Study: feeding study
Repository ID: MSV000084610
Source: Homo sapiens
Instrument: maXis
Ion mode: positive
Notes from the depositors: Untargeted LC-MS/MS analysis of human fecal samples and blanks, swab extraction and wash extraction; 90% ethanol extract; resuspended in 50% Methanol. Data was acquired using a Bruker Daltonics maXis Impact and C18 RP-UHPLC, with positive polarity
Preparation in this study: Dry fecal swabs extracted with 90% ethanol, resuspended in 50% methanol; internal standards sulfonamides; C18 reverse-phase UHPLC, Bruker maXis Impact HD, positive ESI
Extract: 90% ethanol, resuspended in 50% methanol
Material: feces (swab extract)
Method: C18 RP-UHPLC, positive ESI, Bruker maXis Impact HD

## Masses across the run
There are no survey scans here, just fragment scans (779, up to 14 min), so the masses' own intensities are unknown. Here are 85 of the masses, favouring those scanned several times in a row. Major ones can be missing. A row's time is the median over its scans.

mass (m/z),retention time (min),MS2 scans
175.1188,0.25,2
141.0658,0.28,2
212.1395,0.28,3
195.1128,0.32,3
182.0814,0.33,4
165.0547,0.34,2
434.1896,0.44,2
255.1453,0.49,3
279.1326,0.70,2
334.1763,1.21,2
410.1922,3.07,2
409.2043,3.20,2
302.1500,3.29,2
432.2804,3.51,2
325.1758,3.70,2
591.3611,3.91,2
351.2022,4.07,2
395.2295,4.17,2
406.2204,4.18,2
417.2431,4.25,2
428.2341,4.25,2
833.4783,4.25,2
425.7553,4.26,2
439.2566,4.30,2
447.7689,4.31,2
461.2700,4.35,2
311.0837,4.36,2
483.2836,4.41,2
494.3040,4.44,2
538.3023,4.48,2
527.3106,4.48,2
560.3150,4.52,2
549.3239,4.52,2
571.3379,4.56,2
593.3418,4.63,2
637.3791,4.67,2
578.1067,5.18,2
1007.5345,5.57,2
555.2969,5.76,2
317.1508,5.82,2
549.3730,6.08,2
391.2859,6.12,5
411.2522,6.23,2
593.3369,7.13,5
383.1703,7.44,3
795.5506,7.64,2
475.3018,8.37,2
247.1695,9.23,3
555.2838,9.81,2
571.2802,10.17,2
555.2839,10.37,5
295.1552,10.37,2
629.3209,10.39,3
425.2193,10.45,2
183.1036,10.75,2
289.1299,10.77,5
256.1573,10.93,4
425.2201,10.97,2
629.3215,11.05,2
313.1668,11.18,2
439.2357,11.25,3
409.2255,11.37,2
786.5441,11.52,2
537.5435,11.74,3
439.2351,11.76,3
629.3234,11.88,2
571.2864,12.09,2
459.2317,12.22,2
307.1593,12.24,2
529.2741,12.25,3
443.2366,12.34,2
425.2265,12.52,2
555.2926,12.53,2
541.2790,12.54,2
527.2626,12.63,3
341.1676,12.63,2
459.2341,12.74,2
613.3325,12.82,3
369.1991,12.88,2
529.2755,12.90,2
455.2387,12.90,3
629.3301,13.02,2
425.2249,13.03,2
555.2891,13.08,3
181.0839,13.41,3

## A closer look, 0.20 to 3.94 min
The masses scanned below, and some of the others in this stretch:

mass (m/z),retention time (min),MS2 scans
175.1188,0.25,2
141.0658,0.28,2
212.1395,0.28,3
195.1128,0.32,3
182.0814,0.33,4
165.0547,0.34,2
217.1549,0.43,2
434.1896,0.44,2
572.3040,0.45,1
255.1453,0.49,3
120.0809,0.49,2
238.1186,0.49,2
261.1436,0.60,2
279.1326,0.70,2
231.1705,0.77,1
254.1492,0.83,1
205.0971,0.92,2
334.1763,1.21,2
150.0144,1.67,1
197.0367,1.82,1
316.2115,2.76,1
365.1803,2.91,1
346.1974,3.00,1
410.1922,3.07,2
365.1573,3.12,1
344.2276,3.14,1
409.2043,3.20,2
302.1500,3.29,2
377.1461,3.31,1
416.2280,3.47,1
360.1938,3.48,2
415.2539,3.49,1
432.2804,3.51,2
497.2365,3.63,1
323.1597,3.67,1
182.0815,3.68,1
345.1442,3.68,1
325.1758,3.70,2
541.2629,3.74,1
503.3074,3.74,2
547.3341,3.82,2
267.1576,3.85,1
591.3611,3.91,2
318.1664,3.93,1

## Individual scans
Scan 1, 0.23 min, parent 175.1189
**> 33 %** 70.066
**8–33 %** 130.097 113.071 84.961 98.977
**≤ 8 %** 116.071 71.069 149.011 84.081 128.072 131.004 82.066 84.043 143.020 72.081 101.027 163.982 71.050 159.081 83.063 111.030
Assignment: Composition C6H15N4O2+; not identified further. Class: Carboxylic acids and derivatives.
Assigned peaks: 130.097 C5H12N3O+ (CH3NO lost); 116.071 C5H10NO2+ (CH5N3 lost); 113.071 C5H9N2O+ (CH6N2O lost); 84.081 C5H10N+ (CH5N3O2 lost); 82.066 C5H8N+ (CH7N3O2 lost); 70.066 C4H8N+
Ranked candidates: Arginine, NC(N)=NCCCC(N)C(=O)O as [M+H]+ 0.38; 2-amino-5-(iminomethylideneamino)pentanoic acid, N=C=NCCCC(N)C(=O)O as [M+NH4]+ 0.05; not listed 0.57

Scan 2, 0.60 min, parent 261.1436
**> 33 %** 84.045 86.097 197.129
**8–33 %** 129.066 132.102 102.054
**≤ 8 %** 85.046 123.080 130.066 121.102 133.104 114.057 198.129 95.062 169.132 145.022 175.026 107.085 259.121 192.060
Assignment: Likely formula C11H20N2O5 ([M+H]+, ion C11H21N2O5+). Class: Carboxylic acids and derivatives.
Assigned peaks: 197.129 C10H17N2O2+ (CH2O2 + H2O lost); 132.102 C6H14NO2+; 130.066 C9H8N+; 129.066 C5H9N2O2+; 123.080 C8H11O+; 121.102 C9H13+; 114.057 C5H8NO2+; 102.054 C4H8NO2+; 86.097 C5H12N+; 84.045 C4H6NO+
Ranked candidates for C11H20N2O5 [M+H]+: Glu-Leu, CC(C)CC(NC(=O)C(N)CCC(=O)O)C(=O)O 0.50; glutamylisoleucine, CCC(C)C(NC(=O)C(N)CCC(=O)O)C(=O)O 0.04; not listed 0.46

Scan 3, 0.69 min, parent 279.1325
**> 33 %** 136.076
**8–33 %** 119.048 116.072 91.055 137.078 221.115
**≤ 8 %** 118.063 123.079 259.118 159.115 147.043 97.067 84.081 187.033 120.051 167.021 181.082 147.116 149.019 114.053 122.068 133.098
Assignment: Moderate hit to tyrosyl-proline, NC(Cc1ccc(O)cc1)C(=O)N1CCCC1C(=O)O; C14H18N2O4 as [M+H]+. The formula is firmer than the structure. (Organic acids and derivatives / Carboxylic acids and derivatives).
Assigned peaks: 136.076 C8H10NO+; 119.048 C8H7O+; 116.072 C5H10NO2+; 91.055 C7H7+

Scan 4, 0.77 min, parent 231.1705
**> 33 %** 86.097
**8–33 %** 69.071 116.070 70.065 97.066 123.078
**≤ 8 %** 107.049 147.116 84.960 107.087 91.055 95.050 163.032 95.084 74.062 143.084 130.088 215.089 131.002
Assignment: Likely formula C11H22N2O3 ([M+H]+, ion C11H23N2O3+). Class: Carboxylic acids and derivatives.
Assigned peaks: 143.084 C6H11N2O2+ (C5H12O lost); 130.088 C6H12NO2+; 123.078 C3H11N2O3+; 116.070 C5H10NO2+; 107.087 C8H11+; 107.049 C7H7O+; 97.066 C6H9O+; 95.050 C6H7O+; 91.055 C7H7+; 86.097 C5H12N+; 70.065 C4H8N+; 69.071 C5H9+
Ranked candidates for C11H22N2O3 [M+H]+: Leucylvaline, CC(C)CC(N)C(=O)NC(C(=O)O)C(C)C 0.06; H-Ile-Val-OH, CCC(C)C(N)C(=O)NC(C(=O)O)C(C)C 0.04; not listed 0.90

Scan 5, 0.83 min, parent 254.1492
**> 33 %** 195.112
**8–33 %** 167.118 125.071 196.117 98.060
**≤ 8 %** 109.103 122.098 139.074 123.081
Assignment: Likely formula C12H19N3O3 ([M+H]+, ion C12H20N3O3+). Class: Carboxylic acids and derivatives.
Assigned peaks: 195.112 C10H15N2O2+ (C2H5NO lost); 167.118 C9H15N2O+ (C3H5NO2 lost); 125.071 C6H9N2O+; 122.098 C8H12N+; 109.103 C8H13+; 98.060 C5H8NO+
Ranked candidates for C12H19N3O3 [M+H]+: CC(=O)NCCCC1NC(=O)C2CCCN2C1=O (in silico) 0.22; not listed 0.78

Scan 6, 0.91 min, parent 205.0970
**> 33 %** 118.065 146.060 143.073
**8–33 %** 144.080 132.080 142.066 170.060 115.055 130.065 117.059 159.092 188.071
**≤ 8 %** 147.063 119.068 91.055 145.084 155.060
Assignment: Putatively Tryptophan (C11H12N2O2, [M+H]+): NC(Cc1c[nH]c2ccccc12)C(=O)O. (Organoheterocyclic compounds / Indoles and derivatives).
Assigned peaks: 188.071 C11H10NO2+ (NH3 lost); 170.060 C11H8NO+ (H2O + NH3 lost); 159.092 C10H11N2+ tryptophan immonium; 146.060 C9H8NO+ (C2H5NO lost); 144.080 C10H10N+ (CH3NO2 lost); 142.066 C10H8N+ (CH5NO2 lost); 132.080 C9H10N+ (piece *Cc1c[nH]c2ccccc12); 130.065 C9H8N+ indolylmethyl (quinolinium); 118.065 C8H8N+ (piece *c1c[nH]c2ccccc12); 115.055 C9H7+ (C2H6N2O2 lost); 91.055 C7H7+

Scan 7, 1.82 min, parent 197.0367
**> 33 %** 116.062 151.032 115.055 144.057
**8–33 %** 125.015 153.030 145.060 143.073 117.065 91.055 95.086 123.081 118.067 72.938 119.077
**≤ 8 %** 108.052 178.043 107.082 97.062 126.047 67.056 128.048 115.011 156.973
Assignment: Likely formula C10H9ClO2 ([M+H]+, ion C10H10ClO2+).
Assigned peaks: 151.032 C9H8Cl+ (CH2O2 lost); 125.015 C7H6Cl+ (C3H4O2 lost); 115.055 C9H7+ (CH3ClO2 lost); 91.055 C7H7+; 67.056 C5H7+

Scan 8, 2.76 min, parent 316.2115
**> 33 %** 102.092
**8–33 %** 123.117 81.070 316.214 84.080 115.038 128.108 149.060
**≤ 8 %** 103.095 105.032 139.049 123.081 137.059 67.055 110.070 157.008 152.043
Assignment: Likely formula C16H29NO5 ([M+H]+, ion C16H30NO5+). Class: Fatty Acyls.
Assigned peaks: 316.214 C16H30NO5+ (precursor); 149.060 C9H9O2+; 137.059 C8H9O2+; 128.108 C7H14NO+; 123.117 C9H15+; 123.081 C8H11O+; 115.038 C5H7O3+; 102.092 C5H12NO+; 84.080 C5H10N+; 81.070 C6H9+
Ranked candidates for C16H29NO5 [M+H]+: COC(=O)CCC(=O)OCCN1C(C)(C)CC(O)CC1(C)C 0.11; CC1(C)CC(OC(=O)CCCC(=O)O)CC(C)(C)N1CCO (in silico) 0.03; COC(=O)CCC(=O)OC1CC(C)(C)N(CCO)C(C)(C)C1 (in silico) 0.03; not listed 0.83

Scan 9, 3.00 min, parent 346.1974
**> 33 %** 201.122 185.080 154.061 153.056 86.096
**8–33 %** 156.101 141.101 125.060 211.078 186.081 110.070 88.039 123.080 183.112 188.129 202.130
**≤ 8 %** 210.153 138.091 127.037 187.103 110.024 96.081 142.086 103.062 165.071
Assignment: Likely formula C15H27N3O6 ([M+H]+, ion C15H28N3O6+). A better scan would help confirm this.
Assigned peaks: 201.122 C9H17N2O3+; 188.129 C9H18NO3+; 183.112 C9H15N2O2+; 165.071 C13H9+; 154.061 C6H8N3O2+; 153.056 C8H9O3+; 142.086 C7H12NO2+; 141.101 C7H13N2O+; 138.091 C8H12NO+; 125.060 C7H9O2+; 110.024 C5H4NO2+; 96.081 C6H10N+; 88.039 C3H6NO2+; 86.096 C5H12N+
Ranked candidates for C15H27N3O6 [M+H]+: Asp-Ile-Val, CCC(C)C(NC(=O)C(N)CC(=O)O)C(=O)NC(C(=O)O)C(C)C 0.13; Asp-Leu-Val, CC(C)CC(NC(=O)C(N)CC(=O)O)C(=O)NC(C(=O)O)C(C)C 0.11; not listed 0.76

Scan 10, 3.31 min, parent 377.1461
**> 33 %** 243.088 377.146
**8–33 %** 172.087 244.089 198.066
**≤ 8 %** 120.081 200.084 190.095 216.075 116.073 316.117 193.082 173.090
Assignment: C17H20N4O6, seen as [M+H]+; assigned to Riboflavin, Cc1cc2nc3c(=O)[nH]c(=O)nc-3n(CC(O)C(O)C(O)CO)c2cc1C. Class: Pteridines and derivatives.
Assigned peaks: 377.146 C17H21N4O6+ (precursor); 200.084 C11H10N3O+; 198.066 C11H8N3O+; 172.087 C10H10N3+; 120.081 C8H10N+; 116.073 C5H10NO2+
Ranked candidates for C17H20N4O6 [M+H]+: Riboflavin, Cc1cc2nc3c(=O)[nH]c(=O)nc-3n(CC(O)C(O)C(O)CO)c2cc1C 0.93; not listed 0.07

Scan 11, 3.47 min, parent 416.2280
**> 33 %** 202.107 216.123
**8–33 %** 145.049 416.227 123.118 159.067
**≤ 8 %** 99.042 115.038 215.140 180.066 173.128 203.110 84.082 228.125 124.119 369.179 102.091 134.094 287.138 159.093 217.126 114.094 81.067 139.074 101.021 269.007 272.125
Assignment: Likely formula C20H33NO8 ([M+H]+, ion C20H34NO8+).
Assigned peaks: 416.227 C20H34NO8+ (precursor); 228.125 C11H18NO4+; 216.123 C10H18NO4+; 202.107 C9H16NO4+; 180.066 C9H10NO3+; 159.067 C7H11O4+; 145.049 C6H9O4+; 123.118 C9H15+; 115.038 C5H7O3+; 102.091 C5H12NO+; 84.082 C5H10N+

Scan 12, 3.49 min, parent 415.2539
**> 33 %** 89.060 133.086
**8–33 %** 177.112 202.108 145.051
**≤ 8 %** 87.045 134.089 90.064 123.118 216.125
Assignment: Formula C18H38O10, ion [M+H]+. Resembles Nonaethylene glycol (OCCOCCOCCOCCOCCOCCOCCOCCOCCO) but not peak for peak; possibly an isomer. (Organooxygen compounds).
Assigned peaks: 177.112 C8H17O4+; 133.086 C6H13O3+; 89.060 C4H9O2+; 87.045 C4H7O2+

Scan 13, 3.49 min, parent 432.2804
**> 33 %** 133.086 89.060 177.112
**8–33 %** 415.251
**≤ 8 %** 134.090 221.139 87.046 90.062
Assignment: Elutes with scan 12, and together they fit one molecule, C18H38O10, as [M+H]+ there and [M+NH4]+ here. Likely Nonaethylene glycol, OCCOCCOCCOCCOCCOCCOCCOCCOCCO (C18H38O10, [M+NH4]+). Class: Organooxygen compounds.
Assigned peaks: 415.251 C18H39O10+ (NH3 lost); 221.139 C10H21O5+ (piece *CCOCCOCCOCCOCCO); 177.112 C8H17O4+ (piece *CCOCCOCCOCCO); 133.086 C6H13O3+ (piece *CCOCCOCCO); 89.060 C4H9O2+ (piece *CCOCCO); 87.046 C4H7O2+
Ranked candidates for C18H38O10 [M+NH4]+: Nonaethylene glycol, OCCOCCOCCOCCOCCOCCOCCOCCOCCO 0.86; not listed 0.14

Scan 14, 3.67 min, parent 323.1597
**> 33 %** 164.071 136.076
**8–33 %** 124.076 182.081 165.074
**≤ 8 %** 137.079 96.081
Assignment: Composition C16H23N2O5+; not identified further.
Assigned peaks: 182.081 C9H12NO3+; 164.071 C9H10NO2+; 136.076 C8H10NO+; 124.076 C7H10NO+

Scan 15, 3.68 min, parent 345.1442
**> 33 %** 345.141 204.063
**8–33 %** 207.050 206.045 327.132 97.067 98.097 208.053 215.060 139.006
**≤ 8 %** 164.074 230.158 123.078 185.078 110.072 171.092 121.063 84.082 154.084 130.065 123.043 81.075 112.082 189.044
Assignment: Composition C16H22N2NaO5+; not identified further. This ion alone may not settle the call.
Assigned peaks: 345.141 C16H22N2NaO5+ (precursor); 327.132 C16H20N2NaO4+ (H2O lost); 204.063 C9H11NNaO3+; 185.078 C7H14NaO4+; 154.084 C6H13NNaO2+; 123.043 C5H8NaO2+; 98.097 C6H12N+; 97.067 C6H9O+; 84.082 C5H10N+

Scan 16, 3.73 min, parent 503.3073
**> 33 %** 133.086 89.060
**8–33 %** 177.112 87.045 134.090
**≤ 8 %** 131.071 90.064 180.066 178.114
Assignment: C22H46O12, seen as [M+H]+. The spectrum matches undecaethylene glycol, OCCOCCOCCOCCOCCOCCOCCOCCOCCOCCOCCO (MSI level 2). Belongs to Organic oxygen compounds > Organooxygen compounds.
Assigned peaks: 177.112 C8H17O4+ (piece *CCOCCOCCOCCO); 133.086 C6H13O3+ (piece *CCOCCOCCO); 131.071 C6H11O3+; 89.060 C4H9O2+ (piece *CCOCCO); 87.045 C4H7O2+

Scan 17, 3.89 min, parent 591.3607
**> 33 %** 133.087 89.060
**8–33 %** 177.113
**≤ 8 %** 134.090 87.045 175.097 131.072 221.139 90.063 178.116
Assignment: Putatively HO-PEG13-OH (C26H54O14, [M+H]+): C(COCCOCCOCCO)OCCOCCOCCOCCOCCOCCOCCOCCOCCO.
Assigned peaks: 221.139 C10H21O5+ (piece *CCOCCOCCOCCOCCO); 177.113 C8H17O4+ (piece *CCOCCOCCOCCO); 175.097 C8H15O4+; 133.087 C6H13O3+ (piece *CCOCCOCCO); 131.072 C6H11O3+; 89.060 C4H9O2+ (piece *CCOCCO); 87.045 C4H7O2+

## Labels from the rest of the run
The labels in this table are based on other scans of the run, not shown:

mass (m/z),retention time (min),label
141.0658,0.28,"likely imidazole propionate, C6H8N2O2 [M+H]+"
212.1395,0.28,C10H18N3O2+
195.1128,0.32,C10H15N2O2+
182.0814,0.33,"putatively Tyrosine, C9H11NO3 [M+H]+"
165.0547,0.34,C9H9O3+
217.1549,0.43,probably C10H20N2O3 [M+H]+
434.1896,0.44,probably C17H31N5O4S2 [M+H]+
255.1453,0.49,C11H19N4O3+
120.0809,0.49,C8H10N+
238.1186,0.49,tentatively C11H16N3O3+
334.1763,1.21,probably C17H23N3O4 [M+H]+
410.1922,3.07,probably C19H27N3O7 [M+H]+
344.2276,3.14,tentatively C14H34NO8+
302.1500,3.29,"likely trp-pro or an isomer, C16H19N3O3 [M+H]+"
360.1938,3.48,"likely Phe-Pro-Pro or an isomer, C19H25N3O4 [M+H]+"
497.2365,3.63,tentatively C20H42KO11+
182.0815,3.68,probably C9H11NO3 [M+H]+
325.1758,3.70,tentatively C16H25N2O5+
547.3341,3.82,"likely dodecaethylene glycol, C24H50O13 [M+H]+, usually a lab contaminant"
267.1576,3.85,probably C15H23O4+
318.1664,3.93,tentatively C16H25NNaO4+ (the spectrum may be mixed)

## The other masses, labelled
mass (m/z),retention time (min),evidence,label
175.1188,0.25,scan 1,C6H15N4O2+
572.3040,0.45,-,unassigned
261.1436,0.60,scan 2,probably C11H20N2O5 [M+H]+
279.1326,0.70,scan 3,"tentatively tyrosyl-proline or an isomer, C14H18N2O4 [M+H]+"
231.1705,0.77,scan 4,probably C11H22N2O3 [M+H]+
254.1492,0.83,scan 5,probably C12H19N3O3 [M+H]+
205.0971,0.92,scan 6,"putatively Tryptophan, C11H12N2O2 [M+H]+"
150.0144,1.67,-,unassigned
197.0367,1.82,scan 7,probably C10H9ClO2 [M+H]+
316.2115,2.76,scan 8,probably C16H29NO5 [M+H]+
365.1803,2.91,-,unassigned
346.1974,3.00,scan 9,probably C15H27N3O6 [M+H]+
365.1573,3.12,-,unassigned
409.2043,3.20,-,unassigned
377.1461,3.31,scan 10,"Riboflavin, C17H20N4O6 [M+H]+"
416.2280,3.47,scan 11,probably C20H33NO8 [M+H]+
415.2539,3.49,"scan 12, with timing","probably [M+H]+ of the molecule that gives 432.2804 (likely Nonaethylene glycol), usually a lab contaminant"
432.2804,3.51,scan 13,"likely Nonaethylene glycol, C18H38O10 [M+NH4]+, usually a lab contaminant"
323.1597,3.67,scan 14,C16H23N2O5+
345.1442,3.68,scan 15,probably C16H22N2NaO5+
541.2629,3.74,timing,"probably [M+K]+ of the molecule that gives 503.3074 (putatively undecaethylene glycol), usually a lab contaminant"
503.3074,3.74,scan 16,"putatively undecaethylene glycol, C22H46O12 [M+H]+, usually a lab contaminant"
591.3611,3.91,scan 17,"putatively HO-PEG13-OH, C26H54O14 [M+H]+, usually a lab contaminant"

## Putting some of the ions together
- At 3.51 min, 2 masses probably come from one molecule, likely Nonaethylene glycol (C18H38O10), usually a lab contaminant: 432.2804 [M+NH4]+ and 415.2539 [M+H]+.
- At 3.74 min, 2 masses probably come from one molecule, putatively undecaethylene glycol (C22H46O12), usually a lab contaminant: 503.3074 [M+H]+ and 541.2629 [M+K]+.